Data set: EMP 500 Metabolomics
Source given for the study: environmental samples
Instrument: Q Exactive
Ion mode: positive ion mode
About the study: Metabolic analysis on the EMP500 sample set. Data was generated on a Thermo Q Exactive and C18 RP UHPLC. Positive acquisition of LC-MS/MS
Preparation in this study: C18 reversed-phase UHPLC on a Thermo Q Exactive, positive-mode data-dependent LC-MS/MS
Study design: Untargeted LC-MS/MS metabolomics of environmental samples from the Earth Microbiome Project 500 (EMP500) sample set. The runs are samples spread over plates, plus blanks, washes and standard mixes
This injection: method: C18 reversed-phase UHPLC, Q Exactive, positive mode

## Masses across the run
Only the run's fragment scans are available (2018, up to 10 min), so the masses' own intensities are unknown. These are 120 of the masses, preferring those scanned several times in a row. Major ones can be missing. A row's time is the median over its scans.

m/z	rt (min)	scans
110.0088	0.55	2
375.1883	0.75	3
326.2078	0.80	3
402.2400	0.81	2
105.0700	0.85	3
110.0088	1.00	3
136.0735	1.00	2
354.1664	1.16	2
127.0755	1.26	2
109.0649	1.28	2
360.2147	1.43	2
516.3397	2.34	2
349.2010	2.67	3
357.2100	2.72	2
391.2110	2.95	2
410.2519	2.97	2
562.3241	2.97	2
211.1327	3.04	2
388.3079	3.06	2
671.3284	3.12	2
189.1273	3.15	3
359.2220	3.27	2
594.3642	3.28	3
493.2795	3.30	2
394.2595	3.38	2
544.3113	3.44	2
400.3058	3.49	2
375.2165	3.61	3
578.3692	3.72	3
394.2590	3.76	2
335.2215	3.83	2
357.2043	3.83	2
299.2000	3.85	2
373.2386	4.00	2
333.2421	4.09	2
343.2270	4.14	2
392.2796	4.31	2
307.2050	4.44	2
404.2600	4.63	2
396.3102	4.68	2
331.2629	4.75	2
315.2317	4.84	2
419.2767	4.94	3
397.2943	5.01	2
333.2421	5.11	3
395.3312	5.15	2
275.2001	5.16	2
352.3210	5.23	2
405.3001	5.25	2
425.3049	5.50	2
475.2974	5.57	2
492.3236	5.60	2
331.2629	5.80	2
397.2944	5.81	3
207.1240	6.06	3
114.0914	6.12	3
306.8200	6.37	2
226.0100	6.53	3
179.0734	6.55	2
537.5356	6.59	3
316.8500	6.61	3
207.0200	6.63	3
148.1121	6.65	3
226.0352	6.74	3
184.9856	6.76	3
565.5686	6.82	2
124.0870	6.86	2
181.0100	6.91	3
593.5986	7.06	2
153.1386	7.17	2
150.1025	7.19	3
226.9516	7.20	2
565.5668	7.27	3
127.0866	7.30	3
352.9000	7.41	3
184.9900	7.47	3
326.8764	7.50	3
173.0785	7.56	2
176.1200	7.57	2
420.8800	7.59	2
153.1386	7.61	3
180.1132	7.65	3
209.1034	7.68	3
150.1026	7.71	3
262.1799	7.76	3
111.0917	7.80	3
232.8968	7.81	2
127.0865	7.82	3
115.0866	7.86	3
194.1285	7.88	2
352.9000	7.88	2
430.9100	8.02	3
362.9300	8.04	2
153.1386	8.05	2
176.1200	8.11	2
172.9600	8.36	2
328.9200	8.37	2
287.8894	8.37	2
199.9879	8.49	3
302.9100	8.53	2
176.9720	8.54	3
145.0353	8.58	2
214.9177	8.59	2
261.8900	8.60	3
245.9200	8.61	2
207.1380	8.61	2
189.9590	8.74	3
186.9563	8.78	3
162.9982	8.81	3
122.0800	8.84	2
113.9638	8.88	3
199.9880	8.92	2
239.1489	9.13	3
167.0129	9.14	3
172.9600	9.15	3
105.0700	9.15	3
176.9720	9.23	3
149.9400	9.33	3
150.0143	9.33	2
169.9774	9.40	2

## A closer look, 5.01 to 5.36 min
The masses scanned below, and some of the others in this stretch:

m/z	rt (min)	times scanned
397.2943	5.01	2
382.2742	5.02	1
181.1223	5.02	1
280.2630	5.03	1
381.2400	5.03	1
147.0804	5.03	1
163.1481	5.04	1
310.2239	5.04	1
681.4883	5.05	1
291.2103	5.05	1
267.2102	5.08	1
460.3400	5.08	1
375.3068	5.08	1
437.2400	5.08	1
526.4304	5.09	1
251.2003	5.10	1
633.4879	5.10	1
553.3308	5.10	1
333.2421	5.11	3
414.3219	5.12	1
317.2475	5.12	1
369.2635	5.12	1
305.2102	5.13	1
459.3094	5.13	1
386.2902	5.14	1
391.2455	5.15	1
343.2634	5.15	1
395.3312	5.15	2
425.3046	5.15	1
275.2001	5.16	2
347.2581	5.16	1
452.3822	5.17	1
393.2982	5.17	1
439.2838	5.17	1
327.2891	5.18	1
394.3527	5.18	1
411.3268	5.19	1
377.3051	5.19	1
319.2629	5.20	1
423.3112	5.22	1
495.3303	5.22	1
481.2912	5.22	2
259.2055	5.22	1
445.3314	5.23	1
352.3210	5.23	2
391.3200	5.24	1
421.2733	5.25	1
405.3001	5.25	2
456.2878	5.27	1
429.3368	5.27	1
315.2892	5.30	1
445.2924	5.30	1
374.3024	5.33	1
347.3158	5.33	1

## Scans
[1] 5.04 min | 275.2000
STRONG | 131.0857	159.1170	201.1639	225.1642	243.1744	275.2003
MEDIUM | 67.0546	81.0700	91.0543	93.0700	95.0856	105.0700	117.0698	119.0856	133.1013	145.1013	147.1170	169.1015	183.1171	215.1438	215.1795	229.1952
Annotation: Ion formula C18H27O2+; adduct and structure open. (p = 0.99).
Annotated peaks:
- m/z 275.2003 precursor
- m/z 243.1744 C17H23O+
- m/z 229.1952 C17H25+
- m/z 225.1642 C17H21+
- m/z 215.1795 C16H23+
- m/z 215.1438 C15H19O+
- m/z 201.1639 C15H21+
- m/z 159.1170 C12H15+
- m/z 147.1170 C11H15+
- m/z 119.0856 C9H11+
- m/z 117.0698 C9H9+
- m/z 105.0700 C8H9+
- m/z 95.0856 C7H11+
- m/z 93.0700 C7H9+
- m/z 91.0543 C7H7+
- m/z 81.0700 C6H9+
- m/z 67.0546 C5H7+

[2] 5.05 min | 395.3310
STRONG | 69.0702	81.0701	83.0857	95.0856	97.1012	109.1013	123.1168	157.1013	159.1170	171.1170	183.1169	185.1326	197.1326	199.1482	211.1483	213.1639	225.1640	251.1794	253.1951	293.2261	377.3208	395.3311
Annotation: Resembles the [M+H]+ spectrum of Ergosterol (CC(C)C(C)C=CC(C)C1CCC2C3=CC=C4CC(O)CCC4(C)C3CCC21C, m/z 397.3465); the precursor differs by -H2. Ion C28H43O+, neutral C28H42O. Likely change: two fewer hydrogens (one more ring or double bond). The link is tentative.
Annotated peaks:
- m/z 395.3311 precursor
- m/z 377.3208 C28H41+
- m/z 293.2261 C22H29+
- m/z 253.1951 C19H25+
- m/z 251.1794 C19H23+
- m/z 225.1640 C17H21+
- m/z 213.1639 C16H21+
- m/z 211.1483 C16H19+
- m/z 199.1482 C15H19+
- m/z 197.1326 C15H17+
- m/z 185.1326 C14H17+
- m/z 183.1169 C14H15+
- m/z 171.1170 C13H15+
- m/z 159.1170 C12H15+
- m/z 157.1013 C12H13+
- m/z 123.1168 C9H15+
- m/z 109.1013 C8H13+
- m/z 95.0856 C7H11+
- m/z 83.0857 C6H11+
- m/z 81.0701 C6H9+
- m/z 69.0702 C5H9+

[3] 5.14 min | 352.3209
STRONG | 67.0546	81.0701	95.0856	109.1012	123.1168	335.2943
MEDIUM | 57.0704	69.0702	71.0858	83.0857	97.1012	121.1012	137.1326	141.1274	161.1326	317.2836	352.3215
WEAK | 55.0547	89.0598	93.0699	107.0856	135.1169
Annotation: Tentatively the lipid FA 22:3 (C22H38O2, [M+NH4]+). (p = 0.51).
Annotated peaks:
- m/z 352.3215 precursor
- m/z 335.2943 C22H39O2+
- m/z 317.2836 C22H37O+
- m/z 161.1326 C12H17+
- m/z 141.1274 C9H17O+
- m/z 137.1326 C10H17+
- m/z 135.1169 C10H15+
- m/z 123.1168 C9H15+
- m/z 109.1012 C8H13+
- m/z 107.0856 C8H11+
- m/z 97.1012 C7H13+
- m/z 95.0856 C7H11+
- m/z 93.0699 C7H9+
- m/z 83.0857 C6H11+
- m/z 81.0701 C6H9+
- m/z 71.0858 C5H11+
- m/z 69.0702 C5H9+
- m/z 67.0546 C5H7+
- m/z 57.0704 C4H9+
- m/z 55.0547 C4H7+

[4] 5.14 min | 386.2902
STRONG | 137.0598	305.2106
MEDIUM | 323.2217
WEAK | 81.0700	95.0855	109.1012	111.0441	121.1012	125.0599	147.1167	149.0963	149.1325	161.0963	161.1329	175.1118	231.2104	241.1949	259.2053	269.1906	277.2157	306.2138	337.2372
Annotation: Best ion formula, uncertain: C21H40NO5+. (p = 0.64).
Annotated peaks:
- m/z 323.2217 C19H31O4+
- m/z 305.2106 C19H29O3+
- m/z 277.2157 C18H29O2+
- m/z 259.2053 C18H27O+
- m/z 137.0598 C8H9O2+
- m/z 111.0441 C6H7O2+
Candidates for C21H36O5 [M+NH4]+, with the chance of each:
- 0.15 CCOC1(CCCCCCCCCCCCC(=O)O)OC(=O)C(C)=C1C
- 0.09 COC(=O)CCCCCCCCCCCCC1(OC)OC(=O)C(C)=C1C (in silico)
- 0.05 CCOC(=O)CCCCCCCCCCCCC1(O)OC(=O)C(C)=C1C
- 0.71 not listed

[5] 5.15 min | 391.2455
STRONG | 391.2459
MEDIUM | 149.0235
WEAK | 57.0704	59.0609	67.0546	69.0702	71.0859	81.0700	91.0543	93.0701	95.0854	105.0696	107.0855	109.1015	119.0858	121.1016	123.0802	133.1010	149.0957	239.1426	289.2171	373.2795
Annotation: Ion C21H36NaO5+, likely [M+Na]+ of C21H36O5; structure open. (p = 0.91).
Annotated peaks:
- m/z 391.2459 precursor
- m/z 289.2171 C19H29O2+
- m/z 149.0957 C10H13O+
- m/z 149.0235 C8H5O3+
- m/z 123.0802 C8H11O+
- m/z 119.0858 C9H11+
- m/z 109.1015 C8H13+
- m/z 107.0855 C8H11+
- m/z 105.0696 C8H9+
- m/z 95.0854 C7H11+
- m/z 93.0701 C7H9+
- m/z 91.0543 C7H7+
- m/z 81.0700 C6H9+
- m/z 71.0859 C5H11+
- m/z 69.0702 C5H9+
- m/z 67.0546 C5H7+
- m/z 57.0704 C4H9+

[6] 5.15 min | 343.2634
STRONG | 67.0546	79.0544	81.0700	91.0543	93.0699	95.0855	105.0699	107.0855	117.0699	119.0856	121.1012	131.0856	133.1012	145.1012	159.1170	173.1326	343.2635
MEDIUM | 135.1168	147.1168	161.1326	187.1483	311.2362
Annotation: Ion formula C23H35O2+; adduct and structure open. (p = 1.00).
Annotated peaks:
- m/z 343.2635 precursor
- m/z 311.2362 C22H31O+
- m/z 187.1483 C14H19+
- m/z 173.1326 C13H17+
- m/z 161.1326 C12H17+
- m/z 159.1170 C12H15+
- m/z 147.1168 C11H15+
- m/z 135.1168 C10H15+
- m/z 119.0856 C9H11+
- m/z 117.0699 C9H9+
- m/z 107.0855 C8H11+
- m/z 105.0699 C8H9+
- m/z 95.0855 C7H11+
- m/z 93.0699 C7H9+
- m/z 91.0543 C7H7+
- m/z 81.0700 C6H9+
- m/z 79.0544 C6H7+
- m/z 67.0546 C5H7+

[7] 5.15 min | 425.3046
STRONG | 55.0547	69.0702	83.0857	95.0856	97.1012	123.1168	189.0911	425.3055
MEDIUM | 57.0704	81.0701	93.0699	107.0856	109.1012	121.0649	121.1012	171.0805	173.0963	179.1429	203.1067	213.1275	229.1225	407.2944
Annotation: Ion formula C28H41O3+; adduct and structure open. (p = 1.00).
Annotated peaks:
- m/z 425.3055 precursor
- m/z 407.2944 C28H39O2+
- m/z 229.1225 C15H17O2+
- m/z 213.1275 C15H17O+
- m/z 203.1067 C13H15O2+
- m/z 189.0911 C12H13O2+
- m/z 179.1429 C12H19O+
- m/z 173.0963 C12H13O+
- m/z 171.0805 C12H11O+
- m/z 123.1168 C9H15+
- m/z 121.0649 C8H9O+
- m/z 109.1012 C8H13+
- m/z 107.0856 C8H11+
- m/z 97.1012 C7H13+
- m/z 95.0856 C7H11+
- m/z 93.0699 C7H9+
- m/z 83.0857 C6H11+
- m/z 81.0701 C6H9+
- m/z 69.0702 C5H9+
- m/z 57.0704 C4H9+
- m/z 55.0547 C4H7+

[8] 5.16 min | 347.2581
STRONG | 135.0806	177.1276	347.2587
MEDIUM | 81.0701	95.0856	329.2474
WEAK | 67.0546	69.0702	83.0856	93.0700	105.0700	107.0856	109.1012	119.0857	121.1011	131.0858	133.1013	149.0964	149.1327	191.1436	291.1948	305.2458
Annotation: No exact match. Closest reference: FA 18:3;O2 ([M+H-H2O]+ 293.2111), shifted by +54.0470 (+C4H6). That gives C22H35O3+. Treat the relationship as a lead only.
Annotated peaks:
- m/z 347.2587 precursor
- m/z 329.2474 C22H33O2+
- m/z 191.1436 C13H19O+
- m/z 177.1276 C12H17O+
- m/z 149.1327 C11H17+
- m/z 149.0964 C10H13O+
- m/z 135.0806 C9H11O+
- m/z 119.0857 C9H11+
- m/z 109.1012 C8H13+
- m/z 107.0856 C8H11+
- m/z 105.0700 C8H9+
- m/z 95.0856 C7H11+
- m/z 93.0700 C7H9+
- m/z 83.0856 C6H11+
- m/z 81.0701 C6H9+
- m/z 69.0702 C5H9+
- m/z 67.0546 C5H7+

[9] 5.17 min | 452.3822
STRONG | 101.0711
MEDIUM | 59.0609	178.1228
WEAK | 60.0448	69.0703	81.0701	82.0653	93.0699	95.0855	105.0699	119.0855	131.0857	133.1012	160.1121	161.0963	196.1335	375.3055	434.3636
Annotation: Fragments with one fitting formula: 101.0711 C4H9N2O+, 82.0653 C5H8N+, 60.0448 C2H6NO+, 59.0609 C2H7N2+.

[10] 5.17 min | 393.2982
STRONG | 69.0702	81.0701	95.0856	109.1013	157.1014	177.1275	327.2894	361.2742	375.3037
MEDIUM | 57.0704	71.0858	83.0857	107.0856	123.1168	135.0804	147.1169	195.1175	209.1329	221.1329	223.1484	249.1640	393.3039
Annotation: Ion formula C24H41O4+; adduct and structure open. This scan alone may not settle the call. (p = 0.94).
Annotated peaks:
- m/z 393.3039 precursor
- m/z 361.2742 C23H37O3+
- m/z 327.2894 C20H39O3+
- m/z 209.1329 C16H17+
- m/z 195.1175 C15H15+
- m/z 177.1275 C12H17O+
- m/z 157.1014 C12H13+
- m/z 147.1169 C11H15+
- m/z 135.0804 C9H11O+
- m/z 123.1168 C9H15+
- m/z 109.1013 C8H13+
- m/z 107.0856 C8H11+
- m/z 95.0856 C7H11+
- m/z 83.0857 C6H11+
- m/z 81.0701 C6H9+
- m/z 71.0858 C5H11+
- m/z 69.0702 C5H9+
- m/z 57.0704 C4H9+

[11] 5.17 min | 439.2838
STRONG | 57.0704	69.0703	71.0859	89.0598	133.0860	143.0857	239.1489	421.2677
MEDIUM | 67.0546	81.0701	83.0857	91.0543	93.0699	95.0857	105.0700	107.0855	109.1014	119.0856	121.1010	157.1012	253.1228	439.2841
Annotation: Best ion formula, uncertain: C28H39O4+. (p = 0.70).
Annotated peaks:
- m/z 439.2841 precursor
- m/z 253.1228 C17H17O2+
- m/z 157.1012 C12H13+
- m/z 143.0857 C11H11+
- m/z 119.0856 C9H11+
- m/z 109.1014 C8H13+
- m/z 107.0855 C8H11+
- m/z 105.0700 C8H9+
- m/z 95.0857 C7H11+
- m/z 93.0699 C7H9+
- m/z 91.0543 C7H7+
- m/z 83.0857 C6H11+
- m/z 81.0701 C6H9+
- m/z 71.0859 C5H11+
- m/z 69.0703 C5H9+
- m/z 67.0546 C5H7+
- m/z 57.0704 C4H9+

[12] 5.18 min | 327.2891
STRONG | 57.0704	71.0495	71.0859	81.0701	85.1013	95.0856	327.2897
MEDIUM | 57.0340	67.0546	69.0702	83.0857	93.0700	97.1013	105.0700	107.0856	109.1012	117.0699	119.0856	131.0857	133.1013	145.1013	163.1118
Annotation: Ion formula C20H39O3+; adduct and structure open. (p = 1.00).
Annotated peaks:
- m/z 327.2897 precursor
- m/z 163.1118 C11H15O+
- m/z 119.0856 C9H11+
- m/z 117.0699 C9H9+
- m/z 109.1012 C8H13+
- m/z 107.0856 C8H11+
- m/z 105.0700 C8H9+
- m/z 97.1013 C7H13+
- m/z 95.0856 C7H11+
- m/z 93.0700 C7H9+
- m/z 85.1013 C6H13+
- m/z 83.0857 C6H11+
- m/z 81.0701 C6H9+
- m/z 71.0859 C5H11+
- m/z 71.0495 C4H7O+
- m/z 69.0702 C5H9+
- m/z 67.0546 C5H7+
- m/z 57.0704 C4H9+
- m/z 57.0340 C3H5O+

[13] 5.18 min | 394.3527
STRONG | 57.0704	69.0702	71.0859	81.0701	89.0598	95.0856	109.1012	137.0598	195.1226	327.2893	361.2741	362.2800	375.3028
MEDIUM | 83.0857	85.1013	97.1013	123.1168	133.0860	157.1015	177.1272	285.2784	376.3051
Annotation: [M+NH4]+ of C21H44O5; a weak lead is 2-[2-[2-(2-tridecoxyethoxy)ethoxy]ethoxy]ethanol, CCCCCCCCCCCCCOCCOCCOCCOCCO or something close to it. This scan alone may not settle the call. (p = 0.57).
Annotated peaks:
- m/z 327.2893 C20H39O3+
- m/z 285.2784 C18H37O2+
- m/z 195.1226 C8H19O5+
- m/z 177.1272 C12H17O+
- m/z 123.1168 C9H15+
- m/z 109.1012 C8H13+
- m/z 97.1013 C7H13+
- m/z 95.0856 C7H11+
- m/z 85.1013 C6H13+
- m/z 83.0857 C6H11+
- m/z 81.0701 C6H9+
- m/z 71.0859 C5H11+
- m/z 69.0702 C5H9+
- m/z 57.0704 C4H9+

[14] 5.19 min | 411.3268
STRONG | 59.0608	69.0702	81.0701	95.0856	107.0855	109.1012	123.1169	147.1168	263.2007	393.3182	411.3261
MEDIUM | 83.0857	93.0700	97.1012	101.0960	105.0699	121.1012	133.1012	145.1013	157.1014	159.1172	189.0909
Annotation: Ion formula C28H43O2+; adduct and structure open. (p = 1.00).
Annotated peaks:
- m/z 411.3261 precursor
- m/z 263.2007 C17H27O2+
- m/z 189.0909 C12H13O2+
- m/z 159.1172 C12H15+
- m/z 157.1014 C12H13+
- m/z 147.1168 C11H15+
- m/z 123.1169 C9H15+
- m/z 109.1012 C8H13+
- m/z 107.0855 C8H11+
- m/z 105.0699 C8H9+
- m/z 101.0960 C6H13O+
- m/z 97.1012 C7H13+
- m/z 95.0856 C7H11+
- m/z 93.0700 C7H9+
- m/z 83.0857 C6H11+
- m/z 81.0701 C6H9+
- m/z 69.0702 C5H9+
Candidates for C28H44O3 [M+H-H2O]+, with the chance of each:
- 0.22 Ergosterol peroxide, CC(C)C(C)C=CC(C)C1CCC2C1(C)CCC1C23C=CC2(CC(O)CCC12C)OO3
- 0.78 not listed

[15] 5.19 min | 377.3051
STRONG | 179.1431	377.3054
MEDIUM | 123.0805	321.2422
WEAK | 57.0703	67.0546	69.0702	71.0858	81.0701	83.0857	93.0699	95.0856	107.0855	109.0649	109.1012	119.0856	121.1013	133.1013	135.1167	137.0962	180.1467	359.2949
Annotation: Ion C24H41O3+, likely [M+H]+ of C24H40O3; structure open. (p = 0.85).
Annotated peaks:
- m/z 377.3054 precursor
- m/z 359.2949 C24H39O2+
- m/z 321.2422 C20H33O3+
- m/z 179.1431 C12H19O+
- m/z 123.0805 C8H11O+
- m/z 119.0856 C9H11+
- m/z 109.1012 C8H13+
- m/z 109.0649 C7H9O+
- m/z 107.0855 C8H11+
- m/z 95.0856 C7H11+
- m/z 93.0699 C7H9+
- m/z 83.0857 C6H11+
- m/z 81.0701 C6H9+
- m/z 71.0858 C5H11+
- m/z 69.0702 C5H9+
Candidates for C24H40O3 [M+H]+, with the chance of each:
- 0.16 CCCCCc1oc(C=CCCCCCCCCC(=O)OCC)c(C)c1C (in silico)
- 0.84 not listed

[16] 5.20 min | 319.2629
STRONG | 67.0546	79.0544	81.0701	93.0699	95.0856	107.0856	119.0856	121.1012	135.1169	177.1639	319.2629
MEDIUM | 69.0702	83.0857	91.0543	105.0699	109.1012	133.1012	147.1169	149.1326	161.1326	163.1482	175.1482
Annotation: Ion formula C21H35O2+; adduct and structure open. (p = 1.00).
Annotated peaks:
- m/z 319.2629 precursor
- m/z 177.1639 C13H21+
- m/z 175.1482 C13H19+
- m/z 163.1482 C12H19+
- m/z 161.1326 C12H17+
- m/z 149.1326 C11H17+
- m/z 147.1169 C11H15+
- m/z 135.1169 C10H15+
- m/z 119.0856 C9H11+
- m/z 109.1012 C8H13+
- m/z 107.0856 C8H11+
- m/z 105.0699 C8H9+
- m/z 95.0856 C7H11+
- m/z 93.0699 C7H9+
- m/z 91.0543 C7H7+
- m/z 83.0857 C6H11+
- m/z 81.0701 C6H9+
- m/z 79.0544 C6H7+
- m/z 69.0702 C5H9+
- m/z 67.0546 C5H7+

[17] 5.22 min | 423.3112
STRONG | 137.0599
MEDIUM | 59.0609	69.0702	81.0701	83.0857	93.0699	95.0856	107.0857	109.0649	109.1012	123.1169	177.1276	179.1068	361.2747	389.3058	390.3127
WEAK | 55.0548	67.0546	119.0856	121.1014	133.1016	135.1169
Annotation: Best ion formula, uncertain: C25H43O5+. (p = 0.57).
Annotated peaks:
- m/z 361.2747 C23H37O3+
- m/z 179.1068 C11H15O2+
- m/z 177.1276 C12H17O+
- m/z 137.0599 C8H9O2+
- m/z 135.1169 C10H15+
- m/z 123.1169 C9H15+
- m/z 119.0856 C9H11+
- m/z 109.1012 C8H13+
- m/z 109.0649 C7H9O+
- m/z 107.0857 C8H11+
- m/z 95.0856 C7H11+
- m/z 93.0699 C7H9+
- m/z 83.0857 C6H11+
- m/z 81.0701 C6H9+
- m/z 69.0702 C5H9+
- m/z 67.0546 C5H7+
- m/z 55.0548 C4H7+

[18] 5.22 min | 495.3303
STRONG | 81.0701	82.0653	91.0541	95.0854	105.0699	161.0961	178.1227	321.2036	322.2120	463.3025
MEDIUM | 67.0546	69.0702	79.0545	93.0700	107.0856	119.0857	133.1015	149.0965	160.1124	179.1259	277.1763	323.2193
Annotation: Fragments with one fitting formula: 160.1124 C11H14N+, 149.0965 C10H13O+, 119.0857 C9H11+, 107.0856 C8H11+, 105.0699 C8H9+, 95.0854 C7H11+, 93.0700 C7H9+, 91.0541 C7H7+, 82.0653 C5H8N+, 81.0701 C6H9+, 79.0545 C6H7+, 69.0702 C5H9+, 67.0546 C5H7+. Possible markers: 91.0541 (benzyl or tropylium).

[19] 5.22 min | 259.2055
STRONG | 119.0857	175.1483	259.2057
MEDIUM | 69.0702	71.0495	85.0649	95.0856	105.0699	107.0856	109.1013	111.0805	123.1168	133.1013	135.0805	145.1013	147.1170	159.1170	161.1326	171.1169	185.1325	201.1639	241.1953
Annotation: Ion formula C18H27O+; adduct and structure open. (p = 1.00).
Annotated peaks:
- m/z 259.2057 precursor
- m/z 241.1953 C18H25+
- m/z 201.1639 C15H21+
- m/z 185.1325 C14H17+
- m/z 175.1483 C13H19+
- m/z 171.1169 C13H15+
- m/z 161.1326 C12H17+
- m/z 159.1170 C12H15+
- m/z 147.1170 C11H15+
- m/z 135.0805 C9H11O+
- m/z 123.1168 C9H15+
- m/z 119.0857 C9H11+
- m/z 111.0805 C7H11O+
- m/z 109.1013 C8H13+
- m/z 107.0856 C8H11+
- m/z 105.0699 C8H9+
- m/z 95.0856 C7H11+
- m/z 85.0649 C5H9O+
- m/z 71.0495 C4H7O+
- m/z 69.0702 C5H9+

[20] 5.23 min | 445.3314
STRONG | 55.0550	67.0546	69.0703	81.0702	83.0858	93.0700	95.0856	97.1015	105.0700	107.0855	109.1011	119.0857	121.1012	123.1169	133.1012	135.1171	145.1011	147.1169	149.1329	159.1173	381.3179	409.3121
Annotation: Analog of Ergosterol peroxide (CC(C)C(C)C=CC(C)C1CCC2C1(C)CCC1C23C=CC2(CC(O)CCC12C)OO3); mass difference +15.9949, +O. Likely C28H44O4, observed as [M+H]+. Treat the relationship as a lead only.
Annotated peaks:
- m/z 409.3121 C28H41O2+
- m/z 159.1173 C12H15+
- m/z 149.1329 C11H17+
- m/z 147.1169 C11H15+
- m/z 135.1171 C10H15+
- m/z 123.1169 C9H15+
- m/z 119.0857 C9H11+
- m/z 109.1011 C8H13+
- m/z 107.0855 C8H11+
- m/z 105.0700 C8H9+
- m/z 97.1015 C7H13+
- m/z 95.0856 C7H11+
- m/z 93.0700 C7H9+
- m/z 83.0858 C6H11+
- m/z 81.0702 C6H9+
- m/z 69.0703 C5H9+
- m/z 67.0546 C5H7+
- m/z 55.0550 C4H7+

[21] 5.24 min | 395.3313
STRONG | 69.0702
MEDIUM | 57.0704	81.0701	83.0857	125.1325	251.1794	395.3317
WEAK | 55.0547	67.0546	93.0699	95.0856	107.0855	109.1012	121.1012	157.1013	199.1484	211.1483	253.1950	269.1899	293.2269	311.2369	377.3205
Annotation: Ion C28H43O+, likely [M+H]+ of C28H42O; structure open. (p = 0.77). Class: Steroids and steroid derivatives.
Annotated peaks:
- m/z 395.3317 precursor
- m/z 377.3205 C28H41+
- m/z 311.2369 C22H31O+
- m/z 293.2269 C22H29+
- m/z 269.1899 C19H25O+
- m/z 253.1950 C19H25+
- m/z 251.1794 C19H23+
- m/z 211.1483 C16H19+
- m/z 199.1484 C15H19+
- m/z 157.1013 C12H13+
- m/z 125.1325 C9H17+
- m/z 109.1012 C8H13+
- m/z 107.0855 C8H11+
- m/z 95.0856 C7H11+
- m/z 93.0699 C7H9+
- m/z 83.0857 C6H11+
- m/z 81.0701 C6H9+
- m/z 69.0702 C5H9+
- m/z 67.0546 C5H7+
- m/z 57.0704 C4H9+
- m/z 55.0547 C4H7+
Candidates, with the chance of each:
- 0.18 CC(C)C(C)C=CC(C)C1CC=C2C3=C(CCC21C)C1(C)CCC(O)CC1=CC3 as [M+H]+
- 0.14 Cerevisterol, CC(C)C(C)C=CC(C)C1CCC2C3=CC(O)C4(O)CC(O)CCC4(C)C3CCC21C as [M+H-2H2O]+
- 0.68 not listed

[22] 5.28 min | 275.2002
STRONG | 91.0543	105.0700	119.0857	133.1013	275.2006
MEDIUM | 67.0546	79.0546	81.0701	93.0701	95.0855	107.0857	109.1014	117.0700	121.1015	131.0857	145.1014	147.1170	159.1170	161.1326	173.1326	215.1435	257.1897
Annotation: Ion formula C18H27O2+; adduct and structure open. (p = 1.00).
Annotated peaks:
- m/z 275.2006 precursor
- m/z 257.1897 C18H25O+
- m/z 215.1435 C15H19O+
- m/z 173.1326 C13H17+
- m/z 161.1326 C12H17+
- m/z 159.1170 C12H15+
- m/z 147.1170 C11H15+
- m/z 119.0857 C9H11+
- m/z 117.0700 C9H9+
- m/z 109.1014 C8H13+
- m/z 107.0857 C8H11+
- m/z 105.0700 C8H9+
- m/z 95.0855 C7H11+
- m/z 93.0701 C7H9+
- m/z 91.0543 C7H7+
- m/z 81.0701 C6H9+
- m/z 79.0546 C6H7+
- m/z 67.0546 C5H7+

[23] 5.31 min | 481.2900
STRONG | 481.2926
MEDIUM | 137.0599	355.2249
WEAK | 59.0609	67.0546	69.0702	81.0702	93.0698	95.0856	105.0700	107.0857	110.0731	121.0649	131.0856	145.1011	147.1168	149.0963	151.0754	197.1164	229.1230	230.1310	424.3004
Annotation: Best ion formula, uncertain: C28H42NaO5+. Another ion of the same compound would help confirm this. (p = 0.78).
Annotated peaks:
- m/z 481.2926 precursor
- m/z 355.2249 C21H32NaO3+
- m/z 230.1310 C15H18O2+•
- m/z 229.1230 C15H17O2+
- m/z 197.1164 C11H17O3+
- m/z 151.0754 C9H11O2+
- m/z 149.0963 C10H13O+
- m/z 147.1168 C11H15+
- m/z 137.0599 C8H9O2+
- m/z 121.0649 C8H9O+
- m/z 107.0857 C8H11+
- m/z 105.0700 C8H9+
- m/z 95.0856 C7H11+
- m/z 93.0698 C7H9+
- m/z 81.0702 C6H9+
- m/z 69.0702 C5H9+
- m/z 67.0546 C5H7+

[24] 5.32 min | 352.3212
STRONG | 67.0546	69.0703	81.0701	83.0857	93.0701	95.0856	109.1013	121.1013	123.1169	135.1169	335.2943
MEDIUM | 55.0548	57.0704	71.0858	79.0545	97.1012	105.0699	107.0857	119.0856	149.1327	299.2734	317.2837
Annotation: Ion C22H42NO2+, likely [M+NH4]+ of C22H38O2; structure open. (p = 0.90). Class: Fatty Acyls.
Annotated peaks:
- m/z 335.2943 C22H39O2+
- m/z 317.2837 C22H37O+
- m/z 299.2734 C22H35+
- m/z 149.1327 C11H17+
- m/z 135.1169 C10H15+
- m/z 123.1169 C9H15+
- m/z 119.0856 C9H11+
- m/z 109.1013 C8H13+
- m/z 107.0857 C8H11+
- m/z 105.0699 C8H9+
- m/z 97.1012 C7H13+
- m/z 95.0856 C7H11+
- m/z 93.0701 C7H9+
- m/z 83.0857 C6H11+
- m/z 81.0701 C6H9+
- m/z 79.0545 C6H7+
- m/z 71.0858 C5H11+
- m/z 69.0703 C5H9+
- m/z 67.0546 C5H7+
- m/z 57.0704 C4H9+
- m/z 55.0548 C4H7+

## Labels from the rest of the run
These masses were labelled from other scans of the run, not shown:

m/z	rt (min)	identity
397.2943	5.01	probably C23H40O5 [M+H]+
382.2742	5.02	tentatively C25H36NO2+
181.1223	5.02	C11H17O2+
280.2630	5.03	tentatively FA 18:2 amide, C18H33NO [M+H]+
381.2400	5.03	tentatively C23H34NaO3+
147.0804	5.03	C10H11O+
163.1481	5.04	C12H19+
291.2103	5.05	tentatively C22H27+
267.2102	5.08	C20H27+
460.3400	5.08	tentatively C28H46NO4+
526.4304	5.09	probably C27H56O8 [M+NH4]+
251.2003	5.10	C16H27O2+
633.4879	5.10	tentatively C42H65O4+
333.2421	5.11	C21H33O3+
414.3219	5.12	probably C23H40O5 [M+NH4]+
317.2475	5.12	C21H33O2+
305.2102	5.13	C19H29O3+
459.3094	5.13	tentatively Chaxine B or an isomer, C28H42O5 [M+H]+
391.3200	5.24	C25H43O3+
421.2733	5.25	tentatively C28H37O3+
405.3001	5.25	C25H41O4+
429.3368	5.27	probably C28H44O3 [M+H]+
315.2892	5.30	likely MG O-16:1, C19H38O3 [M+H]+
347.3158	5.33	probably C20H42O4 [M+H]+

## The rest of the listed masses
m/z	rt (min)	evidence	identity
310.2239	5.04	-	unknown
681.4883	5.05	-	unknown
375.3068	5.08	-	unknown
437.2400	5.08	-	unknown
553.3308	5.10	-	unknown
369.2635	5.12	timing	probably [M+H]+ of the molecule that gives 391.2455 (C21H36O5)
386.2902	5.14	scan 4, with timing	probably [M+NH4]+ of the molecule that gives 391.2455 (C21H36O5)
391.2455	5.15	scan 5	probably C21H36O5 [M+Na]+
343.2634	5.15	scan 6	C23H35O2+
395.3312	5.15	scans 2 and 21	probably C28H42O [M+H]+
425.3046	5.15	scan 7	C28H41O3+
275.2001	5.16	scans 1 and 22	C18H27O2+
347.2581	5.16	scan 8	C22H35O3+
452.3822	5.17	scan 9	unknown
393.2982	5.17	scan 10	probably C24H41O4+
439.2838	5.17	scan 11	tentatively C28H39O4+
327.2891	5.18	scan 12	C20H39O3+
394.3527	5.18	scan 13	tentatively 2-[2-[2-(2-tridecoxyethoxy)ethoxy]ethoxy]ethanol or an isomer, C21H44O5 [M+NH4]+, usually a lab contaminant
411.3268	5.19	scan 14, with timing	probably [M+H-H2O]+ of the molecule that gives 429.3368 (C28H44O3)
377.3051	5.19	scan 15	probably C24H40O3 [M+H]+
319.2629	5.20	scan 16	C21H35O2+
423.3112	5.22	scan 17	tentatively C25H43O5+
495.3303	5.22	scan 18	unknown
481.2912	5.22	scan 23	tentatively C28H42NaO5+
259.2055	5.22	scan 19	C18H27O+
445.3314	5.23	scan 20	probably C28H44O4 [M+H]+
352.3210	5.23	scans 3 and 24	tentatively FA 22:3, C22H38O2 [M+NH4]+
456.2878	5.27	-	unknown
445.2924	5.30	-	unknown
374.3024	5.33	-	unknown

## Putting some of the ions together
- At 5.15 min, 3 masses probably come from one molecule, C21H36O5: 391.2455 [M+Na]+, 369.2635 [M+H]+ and 386.2902 [M+NH4]+.
- At 5.27 min, 2 masses probably come from one molecule, C28H44O3: 429.3368 [M+H]+ and 411.3268 [M+H-H2O]+.